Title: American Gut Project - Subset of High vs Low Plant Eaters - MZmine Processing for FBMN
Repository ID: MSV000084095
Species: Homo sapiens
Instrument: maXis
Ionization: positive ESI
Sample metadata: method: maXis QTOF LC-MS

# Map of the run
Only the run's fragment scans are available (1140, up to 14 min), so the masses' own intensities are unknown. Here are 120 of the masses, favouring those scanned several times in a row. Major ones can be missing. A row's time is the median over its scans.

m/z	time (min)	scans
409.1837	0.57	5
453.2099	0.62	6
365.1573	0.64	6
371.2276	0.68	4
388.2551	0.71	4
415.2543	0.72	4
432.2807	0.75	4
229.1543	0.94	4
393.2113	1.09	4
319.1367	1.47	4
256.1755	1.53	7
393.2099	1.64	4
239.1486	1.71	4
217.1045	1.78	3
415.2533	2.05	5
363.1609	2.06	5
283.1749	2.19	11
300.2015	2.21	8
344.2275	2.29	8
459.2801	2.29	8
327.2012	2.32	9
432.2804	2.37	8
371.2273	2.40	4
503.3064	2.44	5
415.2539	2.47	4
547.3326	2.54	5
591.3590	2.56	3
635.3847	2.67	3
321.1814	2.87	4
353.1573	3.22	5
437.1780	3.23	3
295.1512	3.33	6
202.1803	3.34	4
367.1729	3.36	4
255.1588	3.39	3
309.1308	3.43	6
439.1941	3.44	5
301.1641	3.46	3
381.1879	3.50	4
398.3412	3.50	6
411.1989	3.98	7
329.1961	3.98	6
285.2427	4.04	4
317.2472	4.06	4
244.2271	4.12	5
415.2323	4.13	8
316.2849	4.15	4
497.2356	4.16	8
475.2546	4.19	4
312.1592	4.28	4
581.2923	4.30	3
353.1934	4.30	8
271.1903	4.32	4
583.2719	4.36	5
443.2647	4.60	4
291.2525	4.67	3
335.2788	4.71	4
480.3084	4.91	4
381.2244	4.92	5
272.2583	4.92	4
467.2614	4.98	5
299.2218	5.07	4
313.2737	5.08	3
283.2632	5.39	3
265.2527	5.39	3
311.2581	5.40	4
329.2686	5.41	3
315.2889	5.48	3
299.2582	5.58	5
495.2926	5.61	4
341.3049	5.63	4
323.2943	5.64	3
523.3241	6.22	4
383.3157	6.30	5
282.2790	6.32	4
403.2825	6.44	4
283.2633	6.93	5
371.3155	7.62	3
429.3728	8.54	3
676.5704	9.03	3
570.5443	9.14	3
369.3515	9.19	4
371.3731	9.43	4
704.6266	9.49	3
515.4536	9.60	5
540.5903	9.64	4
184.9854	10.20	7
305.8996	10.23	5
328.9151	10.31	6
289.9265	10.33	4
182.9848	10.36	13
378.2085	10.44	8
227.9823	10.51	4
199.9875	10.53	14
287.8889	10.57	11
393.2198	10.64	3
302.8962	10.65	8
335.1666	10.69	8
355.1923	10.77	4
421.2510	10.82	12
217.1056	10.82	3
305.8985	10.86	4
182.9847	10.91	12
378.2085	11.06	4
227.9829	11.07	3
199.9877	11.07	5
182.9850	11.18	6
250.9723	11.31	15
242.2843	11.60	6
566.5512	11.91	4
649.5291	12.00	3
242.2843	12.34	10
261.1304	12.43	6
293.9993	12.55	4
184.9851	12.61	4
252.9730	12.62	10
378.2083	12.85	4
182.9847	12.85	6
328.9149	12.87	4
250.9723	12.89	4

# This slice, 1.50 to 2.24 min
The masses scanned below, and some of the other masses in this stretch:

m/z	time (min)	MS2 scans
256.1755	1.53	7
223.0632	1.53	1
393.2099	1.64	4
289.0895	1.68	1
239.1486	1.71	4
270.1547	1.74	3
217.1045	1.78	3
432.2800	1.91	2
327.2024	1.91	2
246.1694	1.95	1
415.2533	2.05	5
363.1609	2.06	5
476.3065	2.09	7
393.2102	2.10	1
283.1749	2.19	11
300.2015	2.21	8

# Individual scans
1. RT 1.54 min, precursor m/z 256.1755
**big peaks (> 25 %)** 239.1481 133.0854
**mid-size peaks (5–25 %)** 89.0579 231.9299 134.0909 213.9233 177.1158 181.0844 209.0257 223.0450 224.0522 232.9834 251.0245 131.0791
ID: Composition C10H26NO6+; not identified further. Another ion of the same compound would help confirm this. Estimated probability 0.92.
Annotated peaks:
133.0854 = C6H13O3+
239.1481 = C10H23O6+ loss of NH3

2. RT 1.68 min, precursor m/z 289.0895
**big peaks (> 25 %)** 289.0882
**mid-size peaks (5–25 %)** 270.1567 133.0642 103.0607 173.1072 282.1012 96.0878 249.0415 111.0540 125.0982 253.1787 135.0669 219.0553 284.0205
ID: Small ions: 111.0540 C5H7N2O+. No formula scored well. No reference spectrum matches.

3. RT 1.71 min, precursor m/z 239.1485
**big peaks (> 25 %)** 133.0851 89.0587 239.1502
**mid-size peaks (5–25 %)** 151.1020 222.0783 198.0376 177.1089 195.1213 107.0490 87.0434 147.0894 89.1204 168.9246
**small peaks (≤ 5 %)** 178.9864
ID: Candidate ion formulas, none certain: C10H23O6+, score 0.80. Top candidate: [M+H]+ of C10H22O6. If C10H23O6+: fragment formulas: 195.1213 C8H19O5+, 133.0851 C6H13O3+, 107.0490 C7H7O+, 89.0587 C4H9O2+, 87.0434 C4H7O2+. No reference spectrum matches.

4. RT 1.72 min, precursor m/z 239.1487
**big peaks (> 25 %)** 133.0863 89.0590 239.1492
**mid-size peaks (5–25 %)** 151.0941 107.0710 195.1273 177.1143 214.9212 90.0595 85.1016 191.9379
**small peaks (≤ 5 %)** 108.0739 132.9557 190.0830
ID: Tentative composition C10H23O6+. The call may need more than this one scan.

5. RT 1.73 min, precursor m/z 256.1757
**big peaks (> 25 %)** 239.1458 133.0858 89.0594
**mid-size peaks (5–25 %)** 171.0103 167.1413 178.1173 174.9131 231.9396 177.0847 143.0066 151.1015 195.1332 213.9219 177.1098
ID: Composition C10H26NO6+; not identified further. Another ion of the same compound would help confirm this.

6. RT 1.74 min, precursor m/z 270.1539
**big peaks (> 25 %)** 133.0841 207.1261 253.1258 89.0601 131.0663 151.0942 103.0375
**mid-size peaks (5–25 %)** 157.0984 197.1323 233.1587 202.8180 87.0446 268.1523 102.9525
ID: Mass differences fit NH3 to 253.1258. Small ions: 89.0601 C4H9O2+. Commonly read as 89.0601 (polyethylene glycol unit), though other structures fit. No formula scored well. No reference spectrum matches.

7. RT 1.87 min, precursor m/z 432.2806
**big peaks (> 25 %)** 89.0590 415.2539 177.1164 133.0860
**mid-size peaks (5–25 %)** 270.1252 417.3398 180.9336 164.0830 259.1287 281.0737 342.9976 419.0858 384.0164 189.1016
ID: Tentative composition C18H42NO10+. Another ion of the same compound would help confirm this.

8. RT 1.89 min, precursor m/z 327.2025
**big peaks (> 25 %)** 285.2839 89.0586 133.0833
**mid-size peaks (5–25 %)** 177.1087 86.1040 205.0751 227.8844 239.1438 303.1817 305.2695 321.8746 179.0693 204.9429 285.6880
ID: Tentative composition C14H31O8+. A better scan would help confirm this. Much of the strong signal is not assigned to this ion.

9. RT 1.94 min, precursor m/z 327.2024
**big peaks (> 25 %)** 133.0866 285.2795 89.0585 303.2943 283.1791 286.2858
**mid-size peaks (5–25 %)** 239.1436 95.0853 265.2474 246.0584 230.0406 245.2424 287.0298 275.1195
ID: Tentative composition C14H31O8+. Much of the strong signal is not assigned to this ion.

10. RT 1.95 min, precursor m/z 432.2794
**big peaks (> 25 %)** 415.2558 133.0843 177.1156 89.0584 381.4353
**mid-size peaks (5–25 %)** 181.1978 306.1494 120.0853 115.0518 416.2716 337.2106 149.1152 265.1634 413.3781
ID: Composition C18H42NO10+; not identified further. A better scan would help confirm this.

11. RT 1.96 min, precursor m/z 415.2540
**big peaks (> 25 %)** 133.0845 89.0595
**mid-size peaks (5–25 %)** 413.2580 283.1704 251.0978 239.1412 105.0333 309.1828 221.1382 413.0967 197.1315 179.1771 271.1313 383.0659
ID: [M+H]+ of C18H38O10, probably Nonaethylene glycol, OCCOCCOCCOCCOCCOCCOCCOCCOCCO. Estimated probability 0.82.
Structure candidates for C18H38O10 [M+H]+, most likely first:
Nonaethylene glycol, OCCOCCOCCOCCOCCOCCOCCOCCOCCO (82%)
not listed (18%)
Annotated peaks:
89.0595 = C4H9O2+ (*CCOCCO)
105.0333 = C7H5O+
133.0845 = C6H13O3+ (*CCOCCOCCO)
197.1315 = C15H17+
221.1382 = C10H21O5+ (*CCOCCOCCOCCOCCO)

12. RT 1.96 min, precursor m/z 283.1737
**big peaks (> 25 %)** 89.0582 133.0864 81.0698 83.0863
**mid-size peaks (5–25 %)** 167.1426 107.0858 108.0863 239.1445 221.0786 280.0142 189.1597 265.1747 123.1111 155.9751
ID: Composition C12H27O7+; not identified further. A better scan would help confirm this. Much of the strong signal is not assigned to this ion.

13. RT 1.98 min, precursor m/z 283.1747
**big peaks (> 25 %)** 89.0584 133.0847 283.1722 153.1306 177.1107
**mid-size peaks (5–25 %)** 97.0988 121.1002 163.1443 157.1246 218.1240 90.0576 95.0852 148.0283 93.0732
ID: Small ions: 89.0584 C4H9O2+. Commonly read as 89.0584 (polyethylene glycol unit), though other structures fit. No formula scored well. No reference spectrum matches.

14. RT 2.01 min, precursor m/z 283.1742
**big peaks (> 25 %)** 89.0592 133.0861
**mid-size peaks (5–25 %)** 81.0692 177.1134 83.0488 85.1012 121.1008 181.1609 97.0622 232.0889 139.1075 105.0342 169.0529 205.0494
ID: Tentative composition C12H27O7+. May be an in-source fragment. Estimated probability 0.86.
Annotated peaks:
81.0692 = C6H9+
83.0488 = C5H7O+
85.1012 = C6H13+
89.0592 = C4H9O2+
121.1008 = C9H13+
133.0861 = C6H13O3+

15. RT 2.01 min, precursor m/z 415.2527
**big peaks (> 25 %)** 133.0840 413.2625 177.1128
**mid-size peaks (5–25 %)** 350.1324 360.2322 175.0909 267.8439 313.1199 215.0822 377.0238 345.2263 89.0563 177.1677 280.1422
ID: Tentative composition C18H39O10+. Much of the strong signal is not assigned to this ion.

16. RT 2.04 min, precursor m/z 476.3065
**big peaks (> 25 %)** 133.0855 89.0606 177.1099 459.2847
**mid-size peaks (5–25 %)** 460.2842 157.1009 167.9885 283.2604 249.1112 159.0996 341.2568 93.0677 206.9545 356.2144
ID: [M+NH4]+ of C20H42O11, probably decaethylene glycol, OCCOCCOCCOCCOCCOCCOCCOCCOCCOCCO.

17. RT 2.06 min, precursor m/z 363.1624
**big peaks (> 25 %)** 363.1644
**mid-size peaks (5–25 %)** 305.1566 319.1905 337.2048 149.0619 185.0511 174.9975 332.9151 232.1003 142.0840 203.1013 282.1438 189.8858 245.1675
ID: No formula scored well. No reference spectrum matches.

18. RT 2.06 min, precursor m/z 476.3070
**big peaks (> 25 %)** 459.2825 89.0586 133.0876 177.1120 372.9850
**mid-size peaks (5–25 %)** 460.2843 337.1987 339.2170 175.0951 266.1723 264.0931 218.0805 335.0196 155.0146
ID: Tentative composition C20H46NO11+.

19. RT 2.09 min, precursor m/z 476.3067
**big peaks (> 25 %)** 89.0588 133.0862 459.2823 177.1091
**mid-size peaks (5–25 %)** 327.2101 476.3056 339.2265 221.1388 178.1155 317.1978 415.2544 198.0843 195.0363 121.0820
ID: Tentative composition C20H46NO11+. A better scan would help confirm this.

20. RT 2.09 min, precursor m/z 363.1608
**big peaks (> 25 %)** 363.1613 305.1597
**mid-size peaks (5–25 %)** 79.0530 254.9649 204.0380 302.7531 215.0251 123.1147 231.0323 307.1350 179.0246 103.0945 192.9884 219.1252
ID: Small ions: 79.0530 C6H7+. No formula scored well. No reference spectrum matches.

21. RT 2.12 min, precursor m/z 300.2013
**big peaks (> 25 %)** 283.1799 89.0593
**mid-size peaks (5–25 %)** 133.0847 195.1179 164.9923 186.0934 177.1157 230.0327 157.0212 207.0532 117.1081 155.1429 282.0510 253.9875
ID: Tentative composition C12H30NO7+. A better scan would help confirm this. Much of the strong signal is not assigned to this ion.

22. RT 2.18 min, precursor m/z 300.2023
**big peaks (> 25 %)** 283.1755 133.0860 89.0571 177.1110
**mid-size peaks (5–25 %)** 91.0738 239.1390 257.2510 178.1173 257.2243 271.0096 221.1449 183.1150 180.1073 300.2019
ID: Tentative composition C12H30NO7+. A better scan would help confirm this.

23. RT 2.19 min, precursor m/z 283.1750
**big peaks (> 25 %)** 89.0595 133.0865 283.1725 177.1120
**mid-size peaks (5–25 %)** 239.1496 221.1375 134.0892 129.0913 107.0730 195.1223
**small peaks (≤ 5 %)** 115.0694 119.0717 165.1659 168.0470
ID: [M+H]+ of C12H26O7; best candidate, uncertain: Hexaethylene glycol, OCCOCCOCCOCCOCCOCCO. A better scan would help confirm this. Estimated probability 0.54.
Structure candidates for C12H26O7 [M+H]+, most likely first:
Hexaethylene glycol, OCCOCCOCCOCCOCCOCCO (54%)
not listed (46%)
Annotated peaks:
89.0595 = C4H9O2+
129.0913 = C7H13O2+
177.1120 = C8H17O4+
195.1223 = C8H19O5+ loss of C4H8O2
221.1375 = C10H21O5+ loss of C2H6O2
283.1725 = C12H27O7+ (precursor)

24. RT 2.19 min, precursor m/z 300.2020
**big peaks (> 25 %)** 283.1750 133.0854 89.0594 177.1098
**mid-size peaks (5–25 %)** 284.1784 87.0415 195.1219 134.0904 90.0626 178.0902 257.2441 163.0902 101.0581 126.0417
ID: Comes out with scan 23, and together they fit one molecule, C12H26O7, as [M+H]+ there and [M+NH4]+ here. [M+NH4]+ of C12H26O7; best candidate, uncertain: Hexaethylene glycol, OCCOCCOCCOCCOCCOCCO. A better scan would help confirm this. Estimated probability 0.54.
Structure candidates for C12H26O7 [M+NH4]+, most likely first:
Hexaethylene glycol, OCCOCCOCCOCCOCCOCCO (54%)
not listed (46%)
Annotated peaks:
89.0594 = C4H9O2+
133.0854 = C6H13O3+
195.1219 = C8H19O5+
283.1750 = C12H27O7+ loss of NH3

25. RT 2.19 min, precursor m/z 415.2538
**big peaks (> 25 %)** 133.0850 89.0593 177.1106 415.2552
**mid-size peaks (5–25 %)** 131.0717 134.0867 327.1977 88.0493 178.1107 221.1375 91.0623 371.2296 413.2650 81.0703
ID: [M+H]+ of C18H38O10, probably Nonaethylene glycol, OCCOCCOCCOCCOCCOCCOCCOCCOCCO. A better scan would help confirm this. Estimated probability 0.90.
Structure candidates for C18H38O10 [M+H]+, most likely first:
Nonaethylene glycol, OCCOCCOCCOCCOCCOCCOCCOCCOCCO (90%)
not listed (10%)
Annotated peaks:
81.0703 = C6H9+
89.0593 = C4H9O2+ (*CCOCCO)
133.0850 = C6H13O3+ (*CCOCCOCCO)
177.1106 = C8H17O4+ (*CCOCCOCCOCCO)
221.1375 = C10H21O5+ (*CCOCCOCCOCCOCCO)
415.2552 = C18H39O10+ (precursor)

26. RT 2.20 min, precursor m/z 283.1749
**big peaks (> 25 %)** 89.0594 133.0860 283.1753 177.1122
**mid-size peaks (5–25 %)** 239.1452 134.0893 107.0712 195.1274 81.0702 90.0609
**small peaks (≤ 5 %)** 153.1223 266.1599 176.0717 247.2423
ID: [M+H]+ of C12H26O7; best candidate, uncertain: Hexaethylene glycol, OCCOCCOCCOCCOCCOCCO. A better scan would help confirm this. Estimated probability 0.54.
Structure candidates for C12H26O7 [M+H]+, most likely first:
Hexaethylene glycol, OCCOCCOCCOCCOCCOCCO (54%)
not listed (46%)
Annotated peaks:
81.0702 = C6H9+
89.0594 = C4H9O2+
133.0860 = C6H13O3+
177.1122 = C8H17O4+
283.1753 = C12H27O7+ (precursor)

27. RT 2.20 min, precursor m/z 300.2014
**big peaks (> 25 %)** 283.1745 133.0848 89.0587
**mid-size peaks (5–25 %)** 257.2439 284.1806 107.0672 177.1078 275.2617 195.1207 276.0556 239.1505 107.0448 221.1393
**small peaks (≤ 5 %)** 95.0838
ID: Elutes with scan 23, and together they fit one molecule, C12H26O7, as [M+H]+ there and [M+NH4]+ here. [M+NH4]+ of C12H26O7; best candidate, uncertain: Hexaethylene glycol, OCCOCCOCCOCCOCCOCCO. Estimated probability 0.58.
Structure candidates for C12H26O7 [M+NH4]+, most likely first:
Hexaethylene glycol, OCCOCCOCCOCCOCCOCCO (58%)
not listed (42%)
Annotated peaks:
89.0587 = C4H9O2+
133.0848 = C6H13O3+
195.1207 = C8H19O5+
283.1745 = C12H27O7+ loss of NH3

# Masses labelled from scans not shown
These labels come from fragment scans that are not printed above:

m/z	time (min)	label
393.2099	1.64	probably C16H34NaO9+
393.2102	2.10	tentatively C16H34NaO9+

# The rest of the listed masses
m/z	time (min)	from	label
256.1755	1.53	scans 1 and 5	probably C10H26NO6+
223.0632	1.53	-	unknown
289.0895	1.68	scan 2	unknown
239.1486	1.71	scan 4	tentatively C10H23O6+
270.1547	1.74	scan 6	unknown
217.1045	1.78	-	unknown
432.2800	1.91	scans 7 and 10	tentatively C18H42NO10+
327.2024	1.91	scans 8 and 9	tentatively C14H31O8+ (the spectrum may be mixed), in a PEG-type series, so probably a contaminant
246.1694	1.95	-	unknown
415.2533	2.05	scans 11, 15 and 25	likely Nonaethylene glycol, C18H38O10 [M+H]+, usually a lab contaminant
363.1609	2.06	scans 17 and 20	unknown
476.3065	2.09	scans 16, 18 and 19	likely decaethylene glycol, C20H42O11 [M+NH4]+, usually a lab contaminant
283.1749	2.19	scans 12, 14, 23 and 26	tentatively Hexaethylene glycol, C12H26O7 [M+H]+, usually a lab contaminant
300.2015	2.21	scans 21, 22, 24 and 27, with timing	probably [M+NH4]+ of the molecule that gives 283.1749 (tentatively Hexaethylene glycol), usually a lab contaminant

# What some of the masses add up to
- At 2.19 min, 2 masses probably come from one molecule, tentatively Hexaethylene glycol (C12H26O7), usually a lab contaminant: 283.1749 [M+H]+ and 300.2015 [M+NH4]+.